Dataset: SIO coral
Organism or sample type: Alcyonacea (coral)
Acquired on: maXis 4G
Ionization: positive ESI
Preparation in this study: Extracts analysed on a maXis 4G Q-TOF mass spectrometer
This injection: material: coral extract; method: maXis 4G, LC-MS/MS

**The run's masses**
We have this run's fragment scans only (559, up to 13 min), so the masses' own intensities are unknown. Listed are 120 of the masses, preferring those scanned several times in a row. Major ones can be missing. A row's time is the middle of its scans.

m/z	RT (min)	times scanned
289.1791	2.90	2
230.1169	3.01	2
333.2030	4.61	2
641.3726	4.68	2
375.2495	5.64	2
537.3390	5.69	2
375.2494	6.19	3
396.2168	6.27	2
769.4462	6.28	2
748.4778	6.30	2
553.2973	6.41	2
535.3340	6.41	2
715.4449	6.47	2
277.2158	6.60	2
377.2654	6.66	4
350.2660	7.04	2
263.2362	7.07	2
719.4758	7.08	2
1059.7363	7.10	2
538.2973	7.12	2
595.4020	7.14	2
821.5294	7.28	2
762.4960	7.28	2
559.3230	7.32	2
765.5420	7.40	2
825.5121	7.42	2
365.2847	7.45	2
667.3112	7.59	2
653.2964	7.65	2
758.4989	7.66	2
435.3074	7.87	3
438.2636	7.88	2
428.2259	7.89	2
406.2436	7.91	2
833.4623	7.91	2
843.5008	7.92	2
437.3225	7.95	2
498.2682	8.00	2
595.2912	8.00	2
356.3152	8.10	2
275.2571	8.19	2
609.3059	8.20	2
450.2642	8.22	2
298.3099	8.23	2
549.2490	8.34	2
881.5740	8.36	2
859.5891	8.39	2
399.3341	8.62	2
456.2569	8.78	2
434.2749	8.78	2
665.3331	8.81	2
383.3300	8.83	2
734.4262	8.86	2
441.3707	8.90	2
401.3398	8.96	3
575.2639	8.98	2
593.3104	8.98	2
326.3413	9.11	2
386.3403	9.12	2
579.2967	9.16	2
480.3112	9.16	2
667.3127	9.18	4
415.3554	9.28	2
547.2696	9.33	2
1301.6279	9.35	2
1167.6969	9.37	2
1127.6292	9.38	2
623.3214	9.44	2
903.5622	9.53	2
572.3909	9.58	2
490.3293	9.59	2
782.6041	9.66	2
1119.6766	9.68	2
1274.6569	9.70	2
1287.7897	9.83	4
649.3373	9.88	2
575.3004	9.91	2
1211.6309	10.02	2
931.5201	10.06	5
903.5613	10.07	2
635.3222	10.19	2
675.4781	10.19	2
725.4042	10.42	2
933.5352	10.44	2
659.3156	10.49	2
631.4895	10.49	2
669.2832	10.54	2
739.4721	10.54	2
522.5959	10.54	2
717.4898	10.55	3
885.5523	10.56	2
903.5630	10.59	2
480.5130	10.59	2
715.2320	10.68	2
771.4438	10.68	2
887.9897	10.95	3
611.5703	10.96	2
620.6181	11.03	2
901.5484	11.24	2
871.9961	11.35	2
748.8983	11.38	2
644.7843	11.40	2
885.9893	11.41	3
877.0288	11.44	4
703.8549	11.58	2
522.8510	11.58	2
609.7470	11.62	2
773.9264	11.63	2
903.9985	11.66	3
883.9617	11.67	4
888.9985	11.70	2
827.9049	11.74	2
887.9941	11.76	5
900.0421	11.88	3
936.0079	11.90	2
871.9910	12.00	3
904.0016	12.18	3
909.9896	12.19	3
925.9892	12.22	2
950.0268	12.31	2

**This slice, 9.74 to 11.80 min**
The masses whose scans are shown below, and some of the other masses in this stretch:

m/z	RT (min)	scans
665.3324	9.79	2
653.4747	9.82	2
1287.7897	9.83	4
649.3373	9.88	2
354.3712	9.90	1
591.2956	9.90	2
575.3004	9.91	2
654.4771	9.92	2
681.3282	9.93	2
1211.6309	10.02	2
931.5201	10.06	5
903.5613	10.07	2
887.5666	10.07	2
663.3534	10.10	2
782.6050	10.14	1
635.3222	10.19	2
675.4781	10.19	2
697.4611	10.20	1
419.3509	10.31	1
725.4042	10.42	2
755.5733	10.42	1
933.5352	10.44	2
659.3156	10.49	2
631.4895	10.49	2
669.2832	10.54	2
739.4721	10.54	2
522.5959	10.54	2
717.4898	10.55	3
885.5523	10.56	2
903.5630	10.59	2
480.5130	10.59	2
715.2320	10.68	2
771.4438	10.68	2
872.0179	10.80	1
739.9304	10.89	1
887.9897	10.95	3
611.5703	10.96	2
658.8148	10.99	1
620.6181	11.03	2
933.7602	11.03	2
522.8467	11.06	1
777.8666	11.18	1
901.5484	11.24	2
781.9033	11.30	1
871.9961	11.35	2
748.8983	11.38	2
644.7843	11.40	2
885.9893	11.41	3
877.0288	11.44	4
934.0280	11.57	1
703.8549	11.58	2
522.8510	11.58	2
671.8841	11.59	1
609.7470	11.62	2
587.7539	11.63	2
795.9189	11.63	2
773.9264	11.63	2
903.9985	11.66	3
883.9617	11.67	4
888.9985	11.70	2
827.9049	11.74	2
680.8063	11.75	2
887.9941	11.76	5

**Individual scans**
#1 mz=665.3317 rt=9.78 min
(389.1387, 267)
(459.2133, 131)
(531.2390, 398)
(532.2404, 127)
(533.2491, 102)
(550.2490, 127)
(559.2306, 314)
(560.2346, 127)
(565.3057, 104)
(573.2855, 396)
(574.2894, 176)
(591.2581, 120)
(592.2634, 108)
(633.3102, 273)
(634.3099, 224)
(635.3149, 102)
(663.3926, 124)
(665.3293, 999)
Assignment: Ion C39H45N4O6+, likely [M+H]+ of C39H44N4O6; structure open. (p = 0.72). Likely class: Tetrapyrroles and derivatives.
Peak assignments: 665.3293 precursor | 634.3099 C38H42N4O5+• | 592.2634 C35H36N4O5+• | 591.2581 C35H35N4O5+ | 573.2855 C36H37N4O3+ | 565.3057 C36H41N2O4+ | 559.2306 C36H33NO5+• | 550.2490 C37H32N3O2+ | 533.2491 C30H35N3O6+•
Possible structures for C39H44N4O6 [M+H]+ (probability): C=Cc1c2[nH]c(c1C)C=C1NC(C3=c4[nH]c(c(C)c4C(=O)C3C(=O)OC)=Cc3[nH]c(c(=CO)c3CC)=C2)C(CCC(=O)OCC=CC)C1C (0.19) | C=Cc1c2[nH]c(c1C)C=C1NC(=C3c4[nH]c(c(C)c4C(=O)C3C(=O)OC)C=c3[nH]c(c(C=O)c3CC)=C2)C(CCC(=O)OCCCC)C1C (0.14) | CC=CCOC(=O)CCC1C(C)=C2C=c3[nH]c(c(CC)c3C)=Cc3[nH]c(c(CC)c3C=O)C=c3[nH]c4c(c3C)C(=O)C(C(=O)OC)C=4C1N2 (0.06) | C=CC1=C2C=c3[nH]c(c(CC)c3C)=Cc3[nH]c4c(c3C)C(=O)C(C(=O)OC)C4=C3NC(=CC(=C1C)[NH+]2[O-])C(C)C3CCC(=O)OCC=CC (0.03) | other (0.58)

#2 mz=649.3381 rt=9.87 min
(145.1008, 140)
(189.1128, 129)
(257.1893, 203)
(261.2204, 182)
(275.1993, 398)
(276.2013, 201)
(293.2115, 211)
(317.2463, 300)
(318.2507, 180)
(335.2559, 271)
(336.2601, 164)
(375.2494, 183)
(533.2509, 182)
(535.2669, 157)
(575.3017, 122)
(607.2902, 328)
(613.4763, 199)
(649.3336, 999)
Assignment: Losses from the precursor: C3H6 to 607.2902. Low-mass fragments fit 145.1008 C11H13+.

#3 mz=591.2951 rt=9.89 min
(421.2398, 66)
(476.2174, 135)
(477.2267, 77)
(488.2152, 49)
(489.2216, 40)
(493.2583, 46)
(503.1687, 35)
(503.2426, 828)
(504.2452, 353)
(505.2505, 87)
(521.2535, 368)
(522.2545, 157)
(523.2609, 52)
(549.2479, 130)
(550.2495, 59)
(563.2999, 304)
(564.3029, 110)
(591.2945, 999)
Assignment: Losses from the precursor: CO to 563.2999, C3H6 to 549.2479.

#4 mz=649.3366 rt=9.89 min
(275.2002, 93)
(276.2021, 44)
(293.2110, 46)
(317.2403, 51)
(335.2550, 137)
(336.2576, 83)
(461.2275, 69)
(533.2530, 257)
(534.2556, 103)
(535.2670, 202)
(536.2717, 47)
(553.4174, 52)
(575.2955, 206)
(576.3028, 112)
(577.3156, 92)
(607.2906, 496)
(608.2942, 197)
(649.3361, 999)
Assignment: Losses from the precursor: C3H6 to 607.2906.

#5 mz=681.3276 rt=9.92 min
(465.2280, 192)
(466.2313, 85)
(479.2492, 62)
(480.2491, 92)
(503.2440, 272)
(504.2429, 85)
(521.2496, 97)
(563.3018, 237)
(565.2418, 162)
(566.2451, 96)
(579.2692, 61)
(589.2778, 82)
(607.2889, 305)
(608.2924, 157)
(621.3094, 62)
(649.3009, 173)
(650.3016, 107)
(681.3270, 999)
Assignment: Best formula C37H41FN8O4 as [M+H]+; not identified further.
Peak assignments: 681.3270 precursor | 649.3009 C36H38FN8O3+ | 621.3094 C35H38FN8O2+ | 579.2692 C33H35N6O4+

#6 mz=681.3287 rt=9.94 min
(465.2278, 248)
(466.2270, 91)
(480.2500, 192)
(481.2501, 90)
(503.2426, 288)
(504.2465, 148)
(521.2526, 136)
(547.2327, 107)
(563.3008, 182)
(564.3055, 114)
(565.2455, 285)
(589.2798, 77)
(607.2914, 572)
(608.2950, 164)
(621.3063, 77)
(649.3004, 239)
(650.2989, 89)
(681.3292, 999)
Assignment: Losses from the precursor: CH4O to 649.3004, C2H4O2 to 621.3063.

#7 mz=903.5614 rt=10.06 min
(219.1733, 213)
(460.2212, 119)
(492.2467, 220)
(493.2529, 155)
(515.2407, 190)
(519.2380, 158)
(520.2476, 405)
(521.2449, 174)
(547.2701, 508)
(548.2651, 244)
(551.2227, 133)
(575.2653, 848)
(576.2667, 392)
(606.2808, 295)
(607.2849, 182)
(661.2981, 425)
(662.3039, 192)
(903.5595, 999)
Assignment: Ion formula probably C55H75N4O7+. This spectrum alone may not be enough to confirm it. (p = 0.63).
Peak assignments: 903.5595 precursor | 661.2981 C39H41N4O6+ | 606.2808 C38H40NO6+ | 575.2653 C35H35N4O4+ | 520.2476 C34H34NO4+ | 493.2529 C37H33O+ | 492.2467 C28H34N3O5+ | 460.2212 C27H30N3O4+ | 219.1733 C15H23O+

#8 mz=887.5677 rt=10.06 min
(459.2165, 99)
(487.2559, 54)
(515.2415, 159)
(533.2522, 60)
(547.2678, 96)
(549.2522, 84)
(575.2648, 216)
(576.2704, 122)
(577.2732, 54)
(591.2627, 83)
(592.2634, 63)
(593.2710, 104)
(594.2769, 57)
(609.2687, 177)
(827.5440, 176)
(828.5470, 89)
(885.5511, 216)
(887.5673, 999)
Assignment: Ion formula probably C55H75N4O6+. (p = 0.58). Likely class: Tetrapyrroles and derivatives.
Peak assignments: 887.5673 precursor | 827.5440 C53H71N4O4+ | 609.2687 C35H37N4O6+ | 593.2710 C35H37N4O5+ | 592.2634 C35H36N4O5+• | 591.2627 C37H37NO6+• | 576.2704 C37H38NO5+ | 575.2648 C35H35N4O4+ | 549.2522 C35H35NO5+• | 547.2678 C34H35N4O3+ | 533.2522 C33H33N4O3+
Possible structures for C55H74N4O6 [M+H]+ (probability): Bacteriochlorophyll B, CC=C1c2cc3[nH]c4c(c3C)C(=O)C(C(=O)OC)c4c3nc(cc4[nH]c(cc(n2)C1C)c(C(C)=O)c4C)C(C)C3CCC(=O)OCC=C(C)CCCC(C)CCCC(C)CCCC(C)C (0.14) | C=Cc1c2[nH]c(c1C)C=C1NC(=C3c4[nH]c(c(C)c4C(=O)C3C(=O)OC)C=c3[nH]c(c(C=O)c3CC)=C2)C(CCC(=O)OCC=C(C)CCCC(C)CCCC(C)CCCC(C)C)C1C (0.03) | other (0.83)

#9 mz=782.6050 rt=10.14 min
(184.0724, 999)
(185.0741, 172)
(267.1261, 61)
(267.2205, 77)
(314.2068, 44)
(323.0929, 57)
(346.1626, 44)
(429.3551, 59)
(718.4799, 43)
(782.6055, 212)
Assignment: Ion formula probably C45H85NO7P+. (p = 0.82). Likely class: Glycerophospholipids.
Peak assignments: 782.6055 precursor | 314.2068 C13H33NO5P+ | 184.0724 C5H15NO4P+

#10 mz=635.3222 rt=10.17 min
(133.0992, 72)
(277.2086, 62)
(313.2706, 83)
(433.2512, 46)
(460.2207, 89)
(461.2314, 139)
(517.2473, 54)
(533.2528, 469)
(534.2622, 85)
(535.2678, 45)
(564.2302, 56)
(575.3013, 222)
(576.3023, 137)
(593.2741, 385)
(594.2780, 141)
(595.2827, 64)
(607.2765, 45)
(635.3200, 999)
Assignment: Losses from the precursor: C3H6 to 593.2741, C2H4O2 to 575.3013.

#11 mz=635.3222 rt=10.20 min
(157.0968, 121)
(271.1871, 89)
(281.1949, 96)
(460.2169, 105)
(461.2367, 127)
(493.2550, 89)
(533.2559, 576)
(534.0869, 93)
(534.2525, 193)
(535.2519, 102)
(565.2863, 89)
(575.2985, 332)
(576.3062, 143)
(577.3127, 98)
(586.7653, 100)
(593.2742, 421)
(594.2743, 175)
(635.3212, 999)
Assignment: Losses from the precursor: C3H6 to 593.2742, C2H4O2 to 575.2985. Low-mass fragments fit 157.0968 C7H13N2O2+.

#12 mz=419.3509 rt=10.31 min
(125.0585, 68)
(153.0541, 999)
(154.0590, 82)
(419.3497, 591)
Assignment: Ion C27H47O3+, likely [M+H]+ of C27H46O3; structure open. (p = 0.91).
Peak assignments: 419.3497 precursor | 153.0541 C8H9O3+ | 125.0585 C7H9O2+
Possible structures for C27H46O3 [M+H]+ (probability): CCCCCCCCCCCCCCCCCCCCC1=CC(=O)C=C(OC)C1=O (in silico) (0.08) | COc1c(O)cc(O)cc1CCC(C)CCCC(C)CCCC(C)CCC=C(C)C (0.04) | other (0.88)

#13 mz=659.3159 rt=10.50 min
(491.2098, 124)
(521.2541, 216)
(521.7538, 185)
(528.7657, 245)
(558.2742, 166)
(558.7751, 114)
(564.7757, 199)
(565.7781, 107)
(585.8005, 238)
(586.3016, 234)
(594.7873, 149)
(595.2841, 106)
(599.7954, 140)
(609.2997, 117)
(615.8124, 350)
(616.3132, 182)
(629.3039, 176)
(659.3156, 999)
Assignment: Losses from the precursor: CH2O to 629.3039.

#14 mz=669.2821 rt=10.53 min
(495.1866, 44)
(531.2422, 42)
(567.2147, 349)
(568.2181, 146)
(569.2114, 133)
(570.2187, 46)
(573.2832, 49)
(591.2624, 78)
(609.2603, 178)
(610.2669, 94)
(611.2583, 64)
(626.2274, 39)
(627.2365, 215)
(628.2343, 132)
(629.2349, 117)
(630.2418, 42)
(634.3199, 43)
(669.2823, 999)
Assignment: Losses from the precursor: C3H6 to 627.2365, C2H4O2 to 609.2603.

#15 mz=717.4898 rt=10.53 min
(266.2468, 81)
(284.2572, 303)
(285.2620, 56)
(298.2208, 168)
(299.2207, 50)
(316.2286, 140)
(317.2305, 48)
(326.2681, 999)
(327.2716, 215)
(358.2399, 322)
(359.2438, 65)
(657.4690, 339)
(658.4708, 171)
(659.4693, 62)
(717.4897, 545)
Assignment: Ion formula probably C38H73N2O6S2+. (p = 0.51).
Peak assignments: 717.4897 precursor | 659.4693 C37H71O5S2+ | 657.4690 C36H69N2O4S2+ | 358.2399 C19H36NO3S+ | 326.2681 C19H36NO3+ | 316.2286 C17H34NO2S+ | 299.2207 C17H31O4+ | 284.2572 C17H34NO2+ | 266.2468 C17H32NO+

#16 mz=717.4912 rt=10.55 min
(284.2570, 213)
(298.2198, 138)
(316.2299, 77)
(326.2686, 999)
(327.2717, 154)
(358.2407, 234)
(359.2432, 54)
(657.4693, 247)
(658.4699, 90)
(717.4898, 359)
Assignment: Ion formula probably C38H73N2O6S2+. (p = 0.51).
Peak assignments: 717.4898 precursor | 657.4693 C36H69N2O4S2+ | 358.2407 C19H36NO3S+ | 326.2686 C19H36NO3+ | 316.2299 C17H34NO2S+ | 298.2198 C17H32NOS+ | 284.2570 C17H34NO2+

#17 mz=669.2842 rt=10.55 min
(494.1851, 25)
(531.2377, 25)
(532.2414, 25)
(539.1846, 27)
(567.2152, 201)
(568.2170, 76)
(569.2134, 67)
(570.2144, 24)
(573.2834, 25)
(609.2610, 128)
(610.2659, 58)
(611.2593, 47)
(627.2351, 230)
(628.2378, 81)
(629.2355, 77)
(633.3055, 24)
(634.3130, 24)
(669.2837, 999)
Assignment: Losses from the precursor: HCl to 633.3055, C3H6 to 627.2351, C2H4O2 to 609.2610.

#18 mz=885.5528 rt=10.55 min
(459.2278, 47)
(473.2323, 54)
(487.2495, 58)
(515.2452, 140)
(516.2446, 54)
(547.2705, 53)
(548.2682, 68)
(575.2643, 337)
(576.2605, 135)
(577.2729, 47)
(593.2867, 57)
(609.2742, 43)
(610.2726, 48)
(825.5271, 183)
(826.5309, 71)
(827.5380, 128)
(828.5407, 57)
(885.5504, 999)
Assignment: Ion formula probably C55H73N4O6+. A better scan would help confirm this. (p = 0.74).
Peak assignments: 885.5504 precursor | 825.5271 C53H69N4O4+ | 610.2726 C41H38O5+• | 593.2867 C38H41O6+ | 576.2605 C36H36N2O5+• | 575.2643 C35H35N4O4+ | 547.2705 C34H35N4O3+ | 515.2452 C33H31N4O2+ | 487.2495 C32H31N4O+

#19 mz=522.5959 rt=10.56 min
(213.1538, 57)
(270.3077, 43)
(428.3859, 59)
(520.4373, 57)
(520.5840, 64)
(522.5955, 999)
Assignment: Ion formula probably C36H76N+.

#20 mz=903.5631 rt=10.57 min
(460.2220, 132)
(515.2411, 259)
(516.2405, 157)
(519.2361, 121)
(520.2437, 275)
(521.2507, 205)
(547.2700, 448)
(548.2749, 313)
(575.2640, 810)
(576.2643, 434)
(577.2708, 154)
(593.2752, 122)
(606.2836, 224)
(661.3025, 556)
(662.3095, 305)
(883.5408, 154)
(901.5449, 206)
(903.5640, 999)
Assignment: Ion formula probably C55H75N4O7+. This spectrum alone may not be enough to confirm it. (p = 0.57).
Peak assignments: 903.5640 precursor | 662.3095 C41H44NO7+ | 661.3025 C39H41N4O6+ | 606.2836 C38H40NO6+ | 593.2752 C35H37N4O5+ | 575.2640 C35H35N4O4+ | 520.2437 C29H34N3O6+ | 516.2405 C34H32N2O3+• | 460.2220 C27H30N3O4+

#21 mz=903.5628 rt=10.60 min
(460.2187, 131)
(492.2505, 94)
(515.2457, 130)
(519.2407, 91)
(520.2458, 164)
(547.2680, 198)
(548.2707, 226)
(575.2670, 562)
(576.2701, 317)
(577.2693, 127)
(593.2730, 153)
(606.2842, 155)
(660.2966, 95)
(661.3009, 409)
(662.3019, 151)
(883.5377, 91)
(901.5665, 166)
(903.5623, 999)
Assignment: Ion formula probably C55H75N4O7+. This spectrum alone may not be enough to confirm it. (p = 0.65).
Peak assignments: 903.5623 precursor | 661.3009 C39H41N4O6+ | 660.2966 C41H42NO7+ | 606.2842 C38H40NO6+ | 593.2730 C35H37N4O5+ | 575.2670 C37H37NO5+• | 520.2458 C34H34NO4+ | 519.2407 C34H33NO4+• | 515.2457 C26H35N4O7+ | 492.2505 C33H34NO3+

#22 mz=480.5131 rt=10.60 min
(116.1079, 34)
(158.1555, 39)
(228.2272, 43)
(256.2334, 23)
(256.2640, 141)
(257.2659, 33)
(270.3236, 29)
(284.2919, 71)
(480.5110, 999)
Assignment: The ion is C32H66NO+. A better scan would help confirm this.

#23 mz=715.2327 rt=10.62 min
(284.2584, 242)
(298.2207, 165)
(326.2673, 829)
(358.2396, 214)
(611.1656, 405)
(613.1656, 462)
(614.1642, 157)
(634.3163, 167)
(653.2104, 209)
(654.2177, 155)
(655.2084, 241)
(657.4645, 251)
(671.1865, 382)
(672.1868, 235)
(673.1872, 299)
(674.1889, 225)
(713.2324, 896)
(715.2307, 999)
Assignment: Losses from the precursor: C3H6 to 673.1872, C2H4O2 to 655.2084.

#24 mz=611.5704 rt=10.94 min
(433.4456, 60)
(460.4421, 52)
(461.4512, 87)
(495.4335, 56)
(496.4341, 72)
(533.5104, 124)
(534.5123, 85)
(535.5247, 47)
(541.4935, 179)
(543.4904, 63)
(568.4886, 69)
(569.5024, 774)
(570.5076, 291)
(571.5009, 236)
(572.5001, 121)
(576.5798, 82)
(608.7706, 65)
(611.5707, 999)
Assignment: Reads as inorganic or metal-containing ion. (p = 0.80)

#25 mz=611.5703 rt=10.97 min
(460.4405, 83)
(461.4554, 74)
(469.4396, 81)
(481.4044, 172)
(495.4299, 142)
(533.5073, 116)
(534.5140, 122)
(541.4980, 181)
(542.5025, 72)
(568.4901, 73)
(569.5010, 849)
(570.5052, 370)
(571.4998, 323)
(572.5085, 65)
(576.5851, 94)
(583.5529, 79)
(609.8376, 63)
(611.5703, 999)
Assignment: Reads as inorganic or metal-containing ion. (p = 0.80)

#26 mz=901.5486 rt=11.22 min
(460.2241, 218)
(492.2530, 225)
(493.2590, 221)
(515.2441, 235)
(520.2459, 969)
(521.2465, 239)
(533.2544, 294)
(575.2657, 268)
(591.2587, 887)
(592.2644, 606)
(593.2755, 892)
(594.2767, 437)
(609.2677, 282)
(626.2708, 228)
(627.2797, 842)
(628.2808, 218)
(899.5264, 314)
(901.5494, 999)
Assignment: Ion formula probably C55H73N4O7+. (p = 0.59).
Peak assignments: 901.5494 precursor | 627.2797 C35H39N4O7+ | 626.2708 C35H38N4O7+• | 609.2677 C35H37N4O6+ | 593.2755 C35H37N4O5+ | 592.2644 C37H38NO6+ | 591.2587 C35H35N4O5+ | 575.2657 C35H35N4O4+ | 520.2459 C34H34NO4+ | 515.2441 C33H31N4O2+ | 492.2530 C33H34NO3+

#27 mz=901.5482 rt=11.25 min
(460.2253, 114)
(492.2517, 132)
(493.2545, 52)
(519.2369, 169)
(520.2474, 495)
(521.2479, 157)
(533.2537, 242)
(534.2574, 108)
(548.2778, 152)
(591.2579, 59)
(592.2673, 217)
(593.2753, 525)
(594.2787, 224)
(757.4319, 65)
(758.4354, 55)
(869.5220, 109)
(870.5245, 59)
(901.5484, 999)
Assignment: Ion formula probably C55H73N4O7+. This spectrum alone may not be enough to confirm it. (p = 0.51).
Peak assignments: 901.5484 precursor | 870.5245 C54H70N4O6+• | 869.5220 C54H69N4O6+ | 758.4354 C49H60NO6+ | 593.2753 C35H37N4O5+ | 592.2673 C37H38NO6+ | 591.2579 C35H35N4O5+ | 548.2778 C36H38NO4+ | 520.2474 C34H34NO4+ | 492.2517 C33H34NO3+ | 460.2253 C32H30NO2+
Possible structures for C55H72N4O7 [M+H]+ (probability): C=Cc1c(C)c2cc3nc(c4c5[nH]c(cc6nc(cc1[nH]2)C(C=O)=C6CC)c(C)c5C(=O)C4(O)C(=O)OC)C(CCC(=O)OCC=C(C)CCCC(C)CCCC(C)CCCC(C)C)C3C (0.23) | other (0.77)

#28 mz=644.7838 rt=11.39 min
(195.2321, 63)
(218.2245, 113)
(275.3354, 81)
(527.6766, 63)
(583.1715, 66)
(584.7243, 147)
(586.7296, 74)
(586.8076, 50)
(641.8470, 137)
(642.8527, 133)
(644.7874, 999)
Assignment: Reads as inorganic or metal-containing ion. (p = 0.65)

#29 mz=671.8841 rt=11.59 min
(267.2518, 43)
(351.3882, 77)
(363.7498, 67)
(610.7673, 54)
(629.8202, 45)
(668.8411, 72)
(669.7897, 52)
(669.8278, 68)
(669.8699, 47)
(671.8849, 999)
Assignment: Reads as inorganic or metal-containing ion. (p = 0.65)

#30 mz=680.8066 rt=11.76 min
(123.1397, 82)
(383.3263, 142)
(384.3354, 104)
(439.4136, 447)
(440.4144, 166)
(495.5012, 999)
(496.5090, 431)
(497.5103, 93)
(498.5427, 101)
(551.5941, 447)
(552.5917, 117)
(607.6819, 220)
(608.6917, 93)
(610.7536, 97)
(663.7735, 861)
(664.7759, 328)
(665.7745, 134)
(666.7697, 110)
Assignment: Reads as inorganic or metal-containing ion. (p = 0.80)

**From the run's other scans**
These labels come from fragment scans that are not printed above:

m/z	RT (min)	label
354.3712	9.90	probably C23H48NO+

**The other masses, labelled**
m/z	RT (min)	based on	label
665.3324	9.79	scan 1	probably C39H44N4O6 [M+H]+
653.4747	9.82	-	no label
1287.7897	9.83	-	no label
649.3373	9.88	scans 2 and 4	no label
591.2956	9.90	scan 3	no label
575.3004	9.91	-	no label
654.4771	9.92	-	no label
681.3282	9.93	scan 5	probably C37H41FN8O4 [M+H]+
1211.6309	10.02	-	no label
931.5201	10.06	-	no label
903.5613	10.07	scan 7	tentatively C55H75N4O7+
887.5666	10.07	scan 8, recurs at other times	tentatively C55H75N4O6+ (perhaps background, or a peak's tail)
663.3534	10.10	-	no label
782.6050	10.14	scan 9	tentatively C45H85NO7P+
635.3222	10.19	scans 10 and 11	no label
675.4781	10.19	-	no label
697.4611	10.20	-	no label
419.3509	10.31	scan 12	probably C27H46O3 [M+H]+
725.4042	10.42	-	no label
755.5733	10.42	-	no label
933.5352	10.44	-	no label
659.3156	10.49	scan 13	no label
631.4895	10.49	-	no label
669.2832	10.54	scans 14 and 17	no label
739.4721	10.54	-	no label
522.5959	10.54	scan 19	tentatively C36H76N+
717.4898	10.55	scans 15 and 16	tentatively C38H73N2O6S2+
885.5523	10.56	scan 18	tentatively C55H73N4O6+
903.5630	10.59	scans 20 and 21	tentatively C55H75N4O7+
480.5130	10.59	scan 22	probably C32H66NO+
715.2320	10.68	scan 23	no label
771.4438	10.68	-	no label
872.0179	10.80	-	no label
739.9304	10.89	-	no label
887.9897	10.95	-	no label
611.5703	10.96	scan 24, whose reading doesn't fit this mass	no label
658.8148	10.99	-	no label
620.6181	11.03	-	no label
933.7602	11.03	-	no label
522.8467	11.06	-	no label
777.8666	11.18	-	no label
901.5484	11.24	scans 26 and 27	tentatively C55H73N4O7+
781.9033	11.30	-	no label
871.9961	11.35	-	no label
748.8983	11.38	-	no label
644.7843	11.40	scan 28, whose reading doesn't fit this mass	no label
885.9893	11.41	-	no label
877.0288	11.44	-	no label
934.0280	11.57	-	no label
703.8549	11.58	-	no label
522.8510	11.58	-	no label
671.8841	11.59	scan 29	probably an inorganic or metal-containing ion
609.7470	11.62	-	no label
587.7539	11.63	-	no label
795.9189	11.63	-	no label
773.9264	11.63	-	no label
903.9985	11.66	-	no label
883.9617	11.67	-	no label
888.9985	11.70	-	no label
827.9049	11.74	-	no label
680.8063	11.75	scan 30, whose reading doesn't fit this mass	no label
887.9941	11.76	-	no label